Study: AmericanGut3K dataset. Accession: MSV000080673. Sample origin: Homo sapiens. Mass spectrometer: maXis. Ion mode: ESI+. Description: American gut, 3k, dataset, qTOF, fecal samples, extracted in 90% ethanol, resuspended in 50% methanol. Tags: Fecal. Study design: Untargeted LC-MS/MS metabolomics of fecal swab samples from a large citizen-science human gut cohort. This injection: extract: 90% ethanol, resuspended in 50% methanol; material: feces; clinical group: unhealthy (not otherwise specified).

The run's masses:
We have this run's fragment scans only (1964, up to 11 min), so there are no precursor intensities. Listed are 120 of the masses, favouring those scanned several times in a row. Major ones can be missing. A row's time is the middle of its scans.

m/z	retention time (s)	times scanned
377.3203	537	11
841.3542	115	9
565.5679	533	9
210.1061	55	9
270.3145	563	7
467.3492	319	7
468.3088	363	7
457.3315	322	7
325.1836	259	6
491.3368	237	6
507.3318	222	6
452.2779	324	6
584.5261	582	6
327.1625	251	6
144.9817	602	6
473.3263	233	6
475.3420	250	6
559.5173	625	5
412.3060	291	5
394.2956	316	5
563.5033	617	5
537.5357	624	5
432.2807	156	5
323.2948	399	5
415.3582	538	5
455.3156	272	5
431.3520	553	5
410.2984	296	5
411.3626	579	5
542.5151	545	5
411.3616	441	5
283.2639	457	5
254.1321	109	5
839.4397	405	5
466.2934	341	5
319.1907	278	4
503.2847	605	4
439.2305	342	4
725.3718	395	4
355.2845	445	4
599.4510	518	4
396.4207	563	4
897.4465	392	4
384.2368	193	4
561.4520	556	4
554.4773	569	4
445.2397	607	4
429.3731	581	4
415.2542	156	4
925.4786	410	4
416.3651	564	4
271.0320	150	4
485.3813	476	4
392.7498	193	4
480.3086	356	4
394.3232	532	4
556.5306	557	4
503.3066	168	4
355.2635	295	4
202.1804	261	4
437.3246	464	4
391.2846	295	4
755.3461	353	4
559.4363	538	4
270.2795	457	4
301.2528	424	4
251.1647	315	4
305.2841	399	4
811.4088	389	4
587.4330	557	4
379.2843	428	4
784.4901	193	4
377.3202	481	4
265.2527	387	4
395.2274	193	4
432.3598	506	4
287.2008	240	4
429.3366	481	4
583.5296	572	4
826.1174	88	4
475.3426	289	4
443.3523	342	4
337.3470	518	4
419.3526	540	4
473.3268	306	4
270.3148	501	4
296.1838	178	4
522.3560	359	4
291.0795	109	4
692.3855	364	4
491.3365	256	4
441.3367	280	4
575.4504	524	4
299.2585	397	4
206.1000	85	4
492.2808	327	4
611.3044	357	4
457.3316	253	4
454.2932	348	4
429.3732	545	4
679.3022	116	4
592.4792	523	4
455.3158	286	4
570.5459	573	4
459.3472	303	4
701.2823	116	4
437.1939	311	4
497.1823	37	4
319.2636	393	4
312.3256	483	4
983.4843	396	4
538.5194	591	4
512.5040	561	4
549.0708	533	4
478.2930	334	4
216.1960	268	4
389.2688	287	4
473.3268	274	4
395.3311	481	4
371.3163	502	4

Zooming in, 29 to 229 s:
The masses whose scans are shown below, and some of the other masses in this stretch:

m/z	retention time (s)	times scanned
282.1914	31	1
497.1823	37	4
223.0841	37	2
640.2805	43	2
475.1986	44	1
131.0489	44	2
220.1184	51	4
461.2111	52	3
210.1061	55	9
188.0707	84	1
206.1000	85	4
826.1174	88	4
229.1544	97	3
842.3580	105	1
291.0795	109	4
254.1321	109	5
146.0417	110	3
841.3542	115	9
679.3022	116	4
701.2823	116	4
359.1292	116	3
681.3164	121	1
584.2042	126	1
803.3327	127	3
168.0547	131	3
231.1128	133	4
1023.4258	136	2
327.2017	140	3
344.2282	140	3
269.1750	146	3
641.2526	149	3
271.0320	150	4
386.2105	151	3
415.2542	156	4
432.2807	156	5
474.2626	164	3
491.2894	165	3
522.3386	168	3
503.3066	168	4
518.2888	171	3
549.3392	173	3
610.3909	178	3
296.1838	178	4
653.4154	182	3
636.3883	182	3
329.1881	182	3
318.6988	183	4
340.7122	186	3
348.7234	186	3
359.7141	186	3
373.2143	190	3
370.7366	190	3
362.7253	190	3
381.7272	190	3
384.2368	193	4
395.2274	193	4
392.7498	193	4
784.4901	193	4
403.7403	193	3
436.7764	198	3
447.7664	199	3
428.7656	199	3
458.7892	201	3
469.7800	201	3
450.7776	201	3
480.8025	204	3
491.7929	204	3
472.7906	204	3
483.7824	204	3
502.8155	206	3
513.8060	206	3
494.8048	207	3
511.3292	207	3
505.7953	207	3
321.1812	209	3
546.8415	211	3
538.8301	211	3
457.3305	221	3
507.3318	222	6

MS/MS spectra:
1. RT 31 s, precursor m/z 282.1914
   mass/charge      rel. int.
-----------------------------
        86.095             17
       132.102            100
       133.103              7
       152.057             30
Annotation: Ion C12H28NO6+, likely [M+H]+ of C12H27NO6; structure open. (p = 0.93).
Ranked candidates for C12H27NO6 [M+H]+: OCCOCCOCCOCCN(CCO)CCO: 0.12; OCCOCCNCCOCCOCCOCCO: 0.06; something else: 0.82
Peaks: 132.102: C6H14NO2+; 86.095: C5H12N+

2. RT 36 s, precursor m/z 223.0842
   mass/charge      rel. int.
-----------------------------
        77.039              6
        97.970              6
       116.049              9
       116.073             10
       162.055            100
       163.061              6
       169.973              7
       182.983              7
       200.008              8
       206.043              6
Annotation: By mass alone: 116.049 C8H6N+, 77.039 C6H5+.

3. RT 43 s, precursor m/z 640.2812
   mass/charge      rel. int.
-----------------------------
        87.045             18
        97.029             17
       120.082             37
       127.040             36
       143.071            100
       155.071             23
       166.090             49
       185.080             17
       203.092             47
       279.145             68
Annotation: Tentative composition C27H46NO16+. This scan alone may not settle the call.

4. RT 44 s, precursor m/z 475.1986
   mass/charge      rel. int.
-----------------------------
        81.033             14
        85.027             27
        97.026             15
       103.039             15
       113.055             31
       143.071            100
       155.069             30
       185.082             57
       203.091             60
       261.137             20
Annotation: By mass alone: 143.071 C7H11O3+, 103.039 C4H7O3+.

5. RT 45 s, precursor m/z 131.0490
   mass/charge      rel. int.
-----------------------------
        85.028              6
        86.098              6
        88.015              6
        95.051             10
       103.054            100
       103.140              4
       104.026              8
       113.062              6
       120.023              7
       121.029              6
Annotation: Ion C9H7O+, likely [M+H]+ of C9H6O; structure open. This scan alone may not settle the call. (p = 0.86).
Ranked candidates: Cinnamic acid, O=C(O)C=Cc1ccccc1 as [M+H-H2O]+: 0.13; 2H-cyclopropa[g][1]benzofuran, C1=c2ccc3c(c21)OCC=3 as [M+H]+: 0.04; something else: 0.83
Peaks: 103.054: C8H7+

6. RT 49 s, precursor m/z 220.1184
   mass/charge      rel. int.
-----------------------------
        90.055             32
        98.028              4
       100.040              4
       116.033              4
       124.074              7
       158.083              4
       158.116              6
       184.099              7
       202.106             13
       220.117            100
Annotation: [M+H]+ of C9H17NO5; best candidate, uncertain: pantothenic acid, CC(C)(CO)C(O)C(=O)NCCC(=O)O.

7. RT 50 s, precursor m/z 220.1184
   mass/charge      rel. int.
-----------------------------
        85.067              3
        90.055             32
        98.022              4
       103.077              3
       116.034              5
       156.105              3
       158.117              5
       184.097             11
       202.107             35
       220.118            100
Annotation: [M+H]+ of C9H17NO5, probably pantothenic acid, CC(C)(CO)C(O)C(=O)NCCC(=O)O. (p = 0.82).
Ranked candidates for C9H17NO5 [M+H]+: pantothenic acid, CC(C)(CO)C(O)C(=O)NCCC(=O)O: 0.82; something else: 0.18
Peaks: 220.118: precursor; 202.107: C9H16NO4+; 184.097: C9H14NO3+; 158.117: C8H16NO2+; 116.034: C4H6NO3+ from *C(=O)NCCC(=O)O; 90.055: C3H8NO2+

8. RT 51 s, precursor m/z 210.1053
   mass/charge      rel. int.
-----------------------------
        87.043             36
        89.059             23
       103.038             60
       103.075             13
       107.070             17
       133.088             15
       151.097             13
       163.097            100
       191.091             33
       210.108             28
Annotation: Unknown.

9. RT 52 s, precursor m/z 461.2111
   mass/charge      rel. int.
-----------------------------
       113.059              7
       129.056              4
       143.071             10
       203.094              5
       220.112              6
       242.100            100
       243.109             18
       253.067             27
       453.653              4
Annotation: Elutes with scan 7, and together they fit one molecule, C9H17NO5, as [M+H]+ there and [2M+Na]+ here. That would make the ion C18H34N2NaO10+.
Peaks: 243.109: C8H19O8+; 242.100: C9H17NNaO5+; 220.112: C16H14N+; 113.059: C6H9O2+

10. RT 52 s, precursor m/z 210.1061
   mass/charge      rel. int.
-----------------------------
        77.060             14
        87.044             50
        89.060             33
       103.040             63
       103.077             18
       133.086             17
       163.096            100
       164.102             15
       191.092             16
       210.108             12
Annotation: Unassigned.

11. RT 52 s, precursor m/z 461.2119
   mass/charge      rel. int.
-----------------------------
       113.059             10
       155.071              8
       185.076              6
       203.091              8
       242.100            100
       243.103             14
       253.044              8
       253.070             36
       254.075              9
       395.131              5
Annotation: Elutes with scan 7, and together they fit one molecule, C9H17NO5, as [M+H]+ there and [2M+Na]+ here. So this ion is probably C18H34N2NaO10+.
Peaks: 242.100: C9H17NNaO5+; 203.091: C9H15O5+; 185.076: C4H13N2O6+; 113.059: C6H9O2+

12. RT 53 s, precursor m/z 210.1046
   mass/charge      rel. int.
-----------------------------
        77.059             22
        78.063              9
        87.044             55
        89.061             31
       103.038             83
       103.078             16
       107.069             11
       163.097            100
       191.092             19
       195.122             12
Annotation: Unknown.

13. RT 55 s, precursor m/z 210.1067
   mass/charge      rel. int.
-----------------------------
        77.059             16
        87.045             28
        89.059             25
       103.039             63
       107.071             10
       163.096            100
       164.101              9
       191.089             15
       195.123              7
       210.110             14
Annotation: By mass alone: 103.039 C4H7O3+, 77.059 C3H9O2+.

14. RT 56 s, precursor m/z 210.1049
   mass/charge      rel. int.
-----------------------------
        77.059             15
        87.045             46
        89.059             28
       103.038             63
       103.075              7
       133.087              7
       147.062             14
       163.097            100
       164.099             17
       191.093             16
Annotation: By mass alone: 133.087 C6H13O3+.

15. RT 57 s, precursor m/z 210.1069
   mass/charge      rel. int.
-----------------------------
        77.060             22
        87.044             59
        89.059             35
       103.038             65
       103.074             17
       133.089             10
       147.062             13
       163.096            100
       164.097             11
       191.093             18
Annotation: By mass alone: 77.060 C3H9O2+.

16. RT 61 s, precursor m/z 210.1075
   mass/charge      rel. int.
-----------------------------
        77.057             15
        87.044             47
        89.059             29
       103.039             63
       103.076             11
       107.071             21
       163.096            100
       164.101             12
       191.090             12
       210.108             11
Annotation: By mass alone: 103.039 C4H7O3+, 89.059 C4H9O2+.

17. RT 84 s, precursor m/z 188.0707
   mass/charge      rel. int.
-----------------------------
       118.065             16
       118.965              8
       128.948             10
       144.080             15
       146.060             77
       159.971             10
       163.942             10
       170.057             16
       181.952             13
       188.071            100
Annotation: Ion formula C11H10NO2+; adduct and structure open. (p = 1.00).
Peaks: 188.071: precursor; 146.060: C9H8NO+; 144.080: C10H10N+; 118.065: C8H8N+

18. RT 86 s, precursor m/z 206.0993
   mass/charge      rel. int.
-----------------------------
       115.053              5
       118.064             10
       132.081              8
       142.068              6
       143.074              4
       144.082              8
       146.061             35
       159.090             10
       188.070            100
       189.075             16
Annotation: By mass alone: 144.082 C10H10N+, 132.081 C9H10N+.

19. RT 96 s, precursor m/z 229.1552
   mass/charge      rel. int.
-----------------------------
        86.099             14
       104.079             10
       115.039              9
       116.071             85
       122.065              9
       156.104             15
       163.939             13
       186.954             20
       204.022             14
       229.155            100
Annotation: Ion formula C11H21N2O3+; adduct and structure open. This scan alone may not settle the call.

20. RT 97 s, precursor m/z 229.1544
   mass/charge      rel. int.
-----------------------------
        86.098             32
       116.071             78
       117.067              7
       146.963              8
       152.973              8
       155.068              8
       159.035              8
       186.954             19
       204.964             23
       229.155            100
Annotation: [M+H]+ of C11H20N2O3; a weak lead is H-Ile-Pro-OH, CCC(C)C(N)C(=O)N1CCCC1C(=O)O or something close to it.

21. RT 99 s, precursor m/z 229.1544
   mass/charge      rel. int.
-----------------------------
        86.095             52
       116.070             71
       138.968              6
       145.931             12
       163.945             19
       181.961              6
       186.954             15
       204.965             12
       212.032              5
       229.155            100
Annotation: Ion C11H21N2O3+, likely [M+H]+ of C11H20N2O3; structure open.

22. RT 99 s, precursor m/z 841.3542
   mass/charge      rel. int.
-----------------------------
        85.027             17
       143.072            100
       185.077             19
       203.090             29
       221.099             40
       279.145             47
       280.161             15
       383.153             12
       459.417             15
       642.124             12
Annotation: Tentative composition C33H61O24+. This scan alone may not settle the call.

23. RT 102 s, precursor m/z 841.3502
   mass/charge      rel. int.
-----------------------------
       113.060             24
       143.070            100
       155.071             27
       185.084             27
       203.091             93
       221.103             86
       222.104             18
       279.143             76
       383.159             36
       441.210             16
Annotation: Ion C33H61O24+, likely [M+H]+ of C33H60O24; structure open. (p = 0.71).
Peaks: 441.210: C22H33O9+; 279.143: C12H23O7+; 222.104: C16H14O+•; 203.091: C9H15O5+; 155.071: C8H11O3+; 143.070: C7H11O3+; 113.060: C6H9O2+

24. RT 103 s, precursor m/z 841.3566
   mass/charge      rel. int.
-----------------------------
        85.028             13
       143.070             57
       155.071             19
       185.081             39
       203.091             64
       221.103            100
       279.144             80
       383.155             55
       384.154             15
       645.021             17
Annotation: Ion C33H61O24+, likely [M+H]+ of C33H60O24; structure open. (p = 0.73).
Peaks: 383.155: C15H27O11+; 279.144: C12H23O7+; 221.103: C9H17O6+; 203.091: C9H15O5+; 185.081: C9H13O4+; 155.071: C8H11O3+; 143.070: C7H11O3+; 85.028: C4H5O2+

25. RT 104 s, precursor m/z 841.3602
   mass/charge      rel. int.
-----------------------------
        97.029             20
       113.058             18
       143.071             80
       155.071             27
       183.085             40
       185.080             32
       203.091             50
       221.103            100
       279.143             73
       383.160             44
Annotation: Ion C33H61O24+, likely [M+H]+ of C33H60O24; structure open. (p = 0.73).
Peaks: 279.143: C12H23O7+; 221.103: C9H17O6+; 203.091: C9H15O5+; 185.080: C9H13O4+; 183.085: C6H15O6+; 155.071: C8H11O3+; 97.029: C5H5O2+

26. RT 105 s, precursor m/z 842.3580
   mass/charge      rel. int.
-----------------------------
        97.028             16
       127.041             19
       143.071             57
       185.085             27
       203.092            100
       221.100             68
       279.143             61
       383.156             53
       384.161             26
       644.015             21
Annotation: Ion C33H61O24+, likely [M+H]+ of C33H60O24; structure open. The selected precursor is its M+1 isotope peak. (p = 0.71)

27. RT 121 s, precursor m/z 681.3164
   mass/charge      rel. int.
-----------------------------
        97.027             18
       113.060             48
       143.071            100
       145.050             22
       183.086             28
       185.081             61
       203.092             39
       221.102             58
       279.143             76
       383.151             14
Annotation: By mass alone: 143.071 C7H11O3+.

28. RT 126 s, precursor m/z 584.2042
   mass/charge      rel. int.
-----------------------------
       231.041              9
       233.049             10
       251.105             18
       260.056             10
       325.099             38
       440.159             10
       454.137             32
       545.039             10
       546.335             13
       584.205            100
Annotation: No confident match or formula.

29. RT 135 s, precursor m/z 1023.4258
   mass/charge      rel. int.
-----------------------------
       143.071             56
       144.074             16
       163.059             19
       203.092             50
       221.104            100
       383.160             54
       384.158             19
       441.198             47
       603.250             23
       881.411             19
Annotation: By mass alone: 143.071 C7H11O3+.

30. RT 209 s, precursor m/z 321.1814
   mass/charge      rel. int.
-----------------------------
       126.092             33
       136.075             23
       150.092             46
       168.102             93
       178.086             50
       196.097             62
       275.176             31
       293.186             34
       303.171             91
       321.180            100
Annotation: Ion C17H25N2O4+, likely [M+H]+ of C17H24N2O4; structure open. (p = 0.91).
Peaks: 321.180: precursor; 303.171: C17H23N2O3+; 293.186: C16H25N2O3+; 275.176: C16H23N2O2+; 196.097: C10H14NO3+; 178.086: C10H12NO2+; 168.102: C9H14NO2+; 150.092: C9H12NO+; 136.075: C8H10NO+; 126.092: C7H12NO+

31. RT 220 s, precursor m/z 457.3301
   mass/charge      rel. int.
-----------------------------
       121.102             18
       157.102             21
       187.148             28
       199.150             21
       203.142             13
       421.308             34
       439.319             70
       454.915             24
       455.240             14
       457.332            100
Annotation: Ion formula C29H45O4+; adduct and structure open. (p = 0.94).
Peaks: 457.332: precursor; 439.319: C29H43O3+; 421.308: C29H41O2+; 203.142: C14H19O+; 187.148: C14H19+; 121.102: C9H13+

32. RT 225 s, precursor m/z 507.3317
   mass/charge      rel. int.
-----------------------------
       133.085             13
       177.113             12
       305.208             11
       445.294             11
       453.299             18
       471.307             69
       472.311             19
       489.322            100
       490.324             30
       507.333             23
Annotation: Tentative composition C29H47O7+. This scan alone may not settle the call.

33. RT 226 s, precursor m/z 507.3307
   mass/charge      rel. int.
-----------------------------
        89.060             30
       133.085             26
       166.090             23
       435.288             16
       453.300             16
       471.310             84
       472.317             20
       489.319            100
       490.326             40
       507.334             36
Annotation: Tentative composition C29H47O7+. (p = 0.63).
Peaks: 507.334: precursor; 490.326: C29H46O6+•; 489.319: C29H45O6+; 472.317: C29H44O5+•; 471.310: C29H43O5+; 453.300: C29H41O4+; 435.288: C29H39O3+

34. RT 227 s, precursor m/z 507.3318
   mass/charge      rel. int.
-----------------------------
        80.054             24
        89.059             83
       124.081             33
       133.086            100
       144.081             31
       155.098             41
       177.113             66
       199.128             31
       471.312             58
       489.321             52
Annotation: Ion formula C29H47O7+; adduct and structure open. (p = 0.91).
Peaks: 489.321: C29H45O6+; 471.312: C29H43O5+

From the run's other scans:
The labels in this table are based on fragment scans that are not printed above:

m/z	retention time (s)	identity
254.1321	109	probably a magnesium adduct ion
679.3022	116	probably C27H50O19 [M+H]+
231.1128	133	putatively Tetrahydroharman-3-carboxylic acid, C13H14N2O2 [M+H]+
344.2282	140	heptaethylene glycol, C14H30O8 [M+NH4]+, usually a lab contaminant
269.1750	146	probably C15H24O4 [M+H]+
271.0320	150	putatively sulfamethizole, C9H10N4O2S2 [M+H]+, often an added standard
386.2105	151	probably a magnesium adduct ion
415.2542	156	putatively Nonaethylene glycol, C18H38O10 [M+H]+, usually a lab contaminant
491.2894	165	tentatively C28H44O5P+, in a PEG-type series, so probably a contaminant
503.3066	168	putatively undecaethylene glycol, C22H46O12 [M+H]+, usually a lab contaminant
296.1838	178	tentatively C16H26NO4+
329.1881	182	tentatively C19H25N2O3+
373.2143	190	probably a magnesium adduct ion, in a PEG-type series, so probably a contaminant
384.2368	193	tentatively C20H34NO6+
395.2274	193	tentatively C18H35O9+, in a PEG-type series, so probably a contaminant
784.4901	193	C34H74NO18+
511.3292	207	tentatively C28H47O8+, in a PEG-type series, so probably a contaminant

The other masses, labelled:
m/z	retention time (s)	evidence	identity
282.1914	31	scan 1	probably C12H27NO6 [M+H]+
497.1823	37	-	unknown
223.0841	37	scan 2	unknown
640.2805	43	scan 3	tentatively C27H46NO16+
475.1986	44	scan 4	unknown
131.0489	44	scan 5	probably C9H6O [M+H]+
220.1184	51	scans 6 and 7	likely pantothenic acid, C9H17NO5 [M+H]+
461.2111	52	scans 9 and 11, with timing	probably [2M+Na]+ of the molecule that gives 220.1184 (likely pantothenic acid)
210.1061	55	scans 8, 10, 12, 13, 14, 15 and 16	unknown
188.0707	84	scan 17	C11H10NO2+
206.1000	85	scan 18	unknown
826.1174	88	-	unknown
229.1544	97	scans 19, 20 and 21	tentatively H-Ile-Pro-OH or an isomer, C11H20N2O3 [M+H]+
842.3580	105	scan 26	perhaps an isotope peak of C33H61O24+
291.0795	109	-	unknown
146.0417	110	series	probably an ethoxylated polymer, in a series with steps of C2H4O
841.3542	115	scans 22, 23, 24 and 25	probably C33H60O24 [M+H]+
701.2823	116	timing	probably [M+Na]+ of the molecule that gives 679.3022 (C27H50O19)
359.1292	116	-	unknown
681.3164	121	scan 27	unknown
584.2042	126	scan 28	unknown
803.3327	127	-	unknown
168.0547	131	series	probably an ethoxylated polymer, in a series with steps of C2H4O
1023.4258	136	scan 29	unknown
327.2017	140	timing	probably [M+H]+ of the molecule that gives 344.2282 (heptaethylene glycol), usually a lab contaminant
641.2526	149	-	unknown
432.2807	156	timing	probably [M+NH4]+ of the molecule that gives 415.2542 (putatively Nonaethylene glycol), usually a lab contaminant
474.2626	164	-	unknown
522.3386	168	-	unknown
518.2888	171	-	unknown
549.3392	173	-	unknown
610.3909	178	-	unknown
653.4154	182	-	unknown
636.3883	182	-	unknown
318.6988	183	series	probably an ethoxylated polymer, in a series with steps of C2H4O
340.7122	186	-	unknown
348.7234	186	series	probably an ethoxylated polymer, in a series with steps of C2H4O
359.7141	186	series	probably an ethoxylated polymer, in a series with steps of C2H4O
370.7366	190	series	probably an ethoxylated polymer, in a series with steps of C2H4O
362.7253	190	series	probably an ethoxylated polymer, in a series with steps of C2H4O
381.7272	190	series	probably an ethoxylated polymer, in a series with steps of C2H4O
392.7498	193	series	probably an ethoxylated polymer, in a series with steps of C2H4O
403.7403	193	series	probably an ethoxylated polymer, in a series with steps of C2H4O
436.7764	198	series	probably an ethoxylated polymer, in a series with steps of C2H4O
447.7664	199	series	probably an ethoxylated polymer, in a series with steps of C2H4O
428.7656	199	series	probably an ethoxylated polymer, in a series with steps of C2H4O
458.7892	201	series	probably an ethoxylated polymer, in a series with steps of C2H4O
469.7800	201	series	probably an ethoxylated polymer, in a series with steps of C2H4O
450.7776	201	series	probably an ethoxylated polymer, in a series with steps of C2H4O
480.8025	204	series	probably an ethoxylated polymer, in a series with steps of C2H4O
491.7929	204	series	probably an ethoxylated polymer, in a series with steps of C2H4O
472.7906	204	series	probably an ethoxylated polymer, in a series with steps of C2H4O
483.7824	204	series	probably an ethoxylated polymer, in a series with steps of C2H4O
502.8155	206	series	probably an ethoxylated polymer, in a series with steps of C2H4O
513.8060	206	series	probably an ethoxylated polymer, in a series with steps of C2H4O
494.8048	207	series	probably an ethoxylated polymer, in a series with steps of C2H4O
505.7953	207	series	probably an ethoxylated polymer, in a series with steps of C2H4O
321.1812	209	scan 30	probably C17H24N2O4 [M+H]+
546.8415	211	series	probably an ethoxylated polymer, in a series with steps of C2H4O
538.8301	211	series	probably an ethoxylated polymer, in a series with steps of C2H4O
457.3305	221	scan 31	C29H45O4+
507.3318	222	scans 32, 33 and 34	tentatively C29H47O7+

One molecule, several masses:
- At 51 s, 2 masses probably come from one molecule, likely pantothenic acid (C9H17NO5): 220.1184 [M+H]+ and 461.2111 [2M+Na]+.
- At 116 s, 2 masses probably come from one molecule, C27H50O19: 679.3022 [M+H]+ and 701.2823 [M+Na]+.
- At 140 s, 2 masses probably come from one molecule, heptaethylene glycol (C14H30O8), usually a lab contaminant: 344.2282 [M+NH4]+ and 327.2017 [M+H]+.
- At 156 s, 2 masses probably come from one molecule, putatively Nonaethylene glycol (C18H38O10), usually a lab contaminant: 415.2542 [M+H]+ and 432.2807 [M+NH4]+.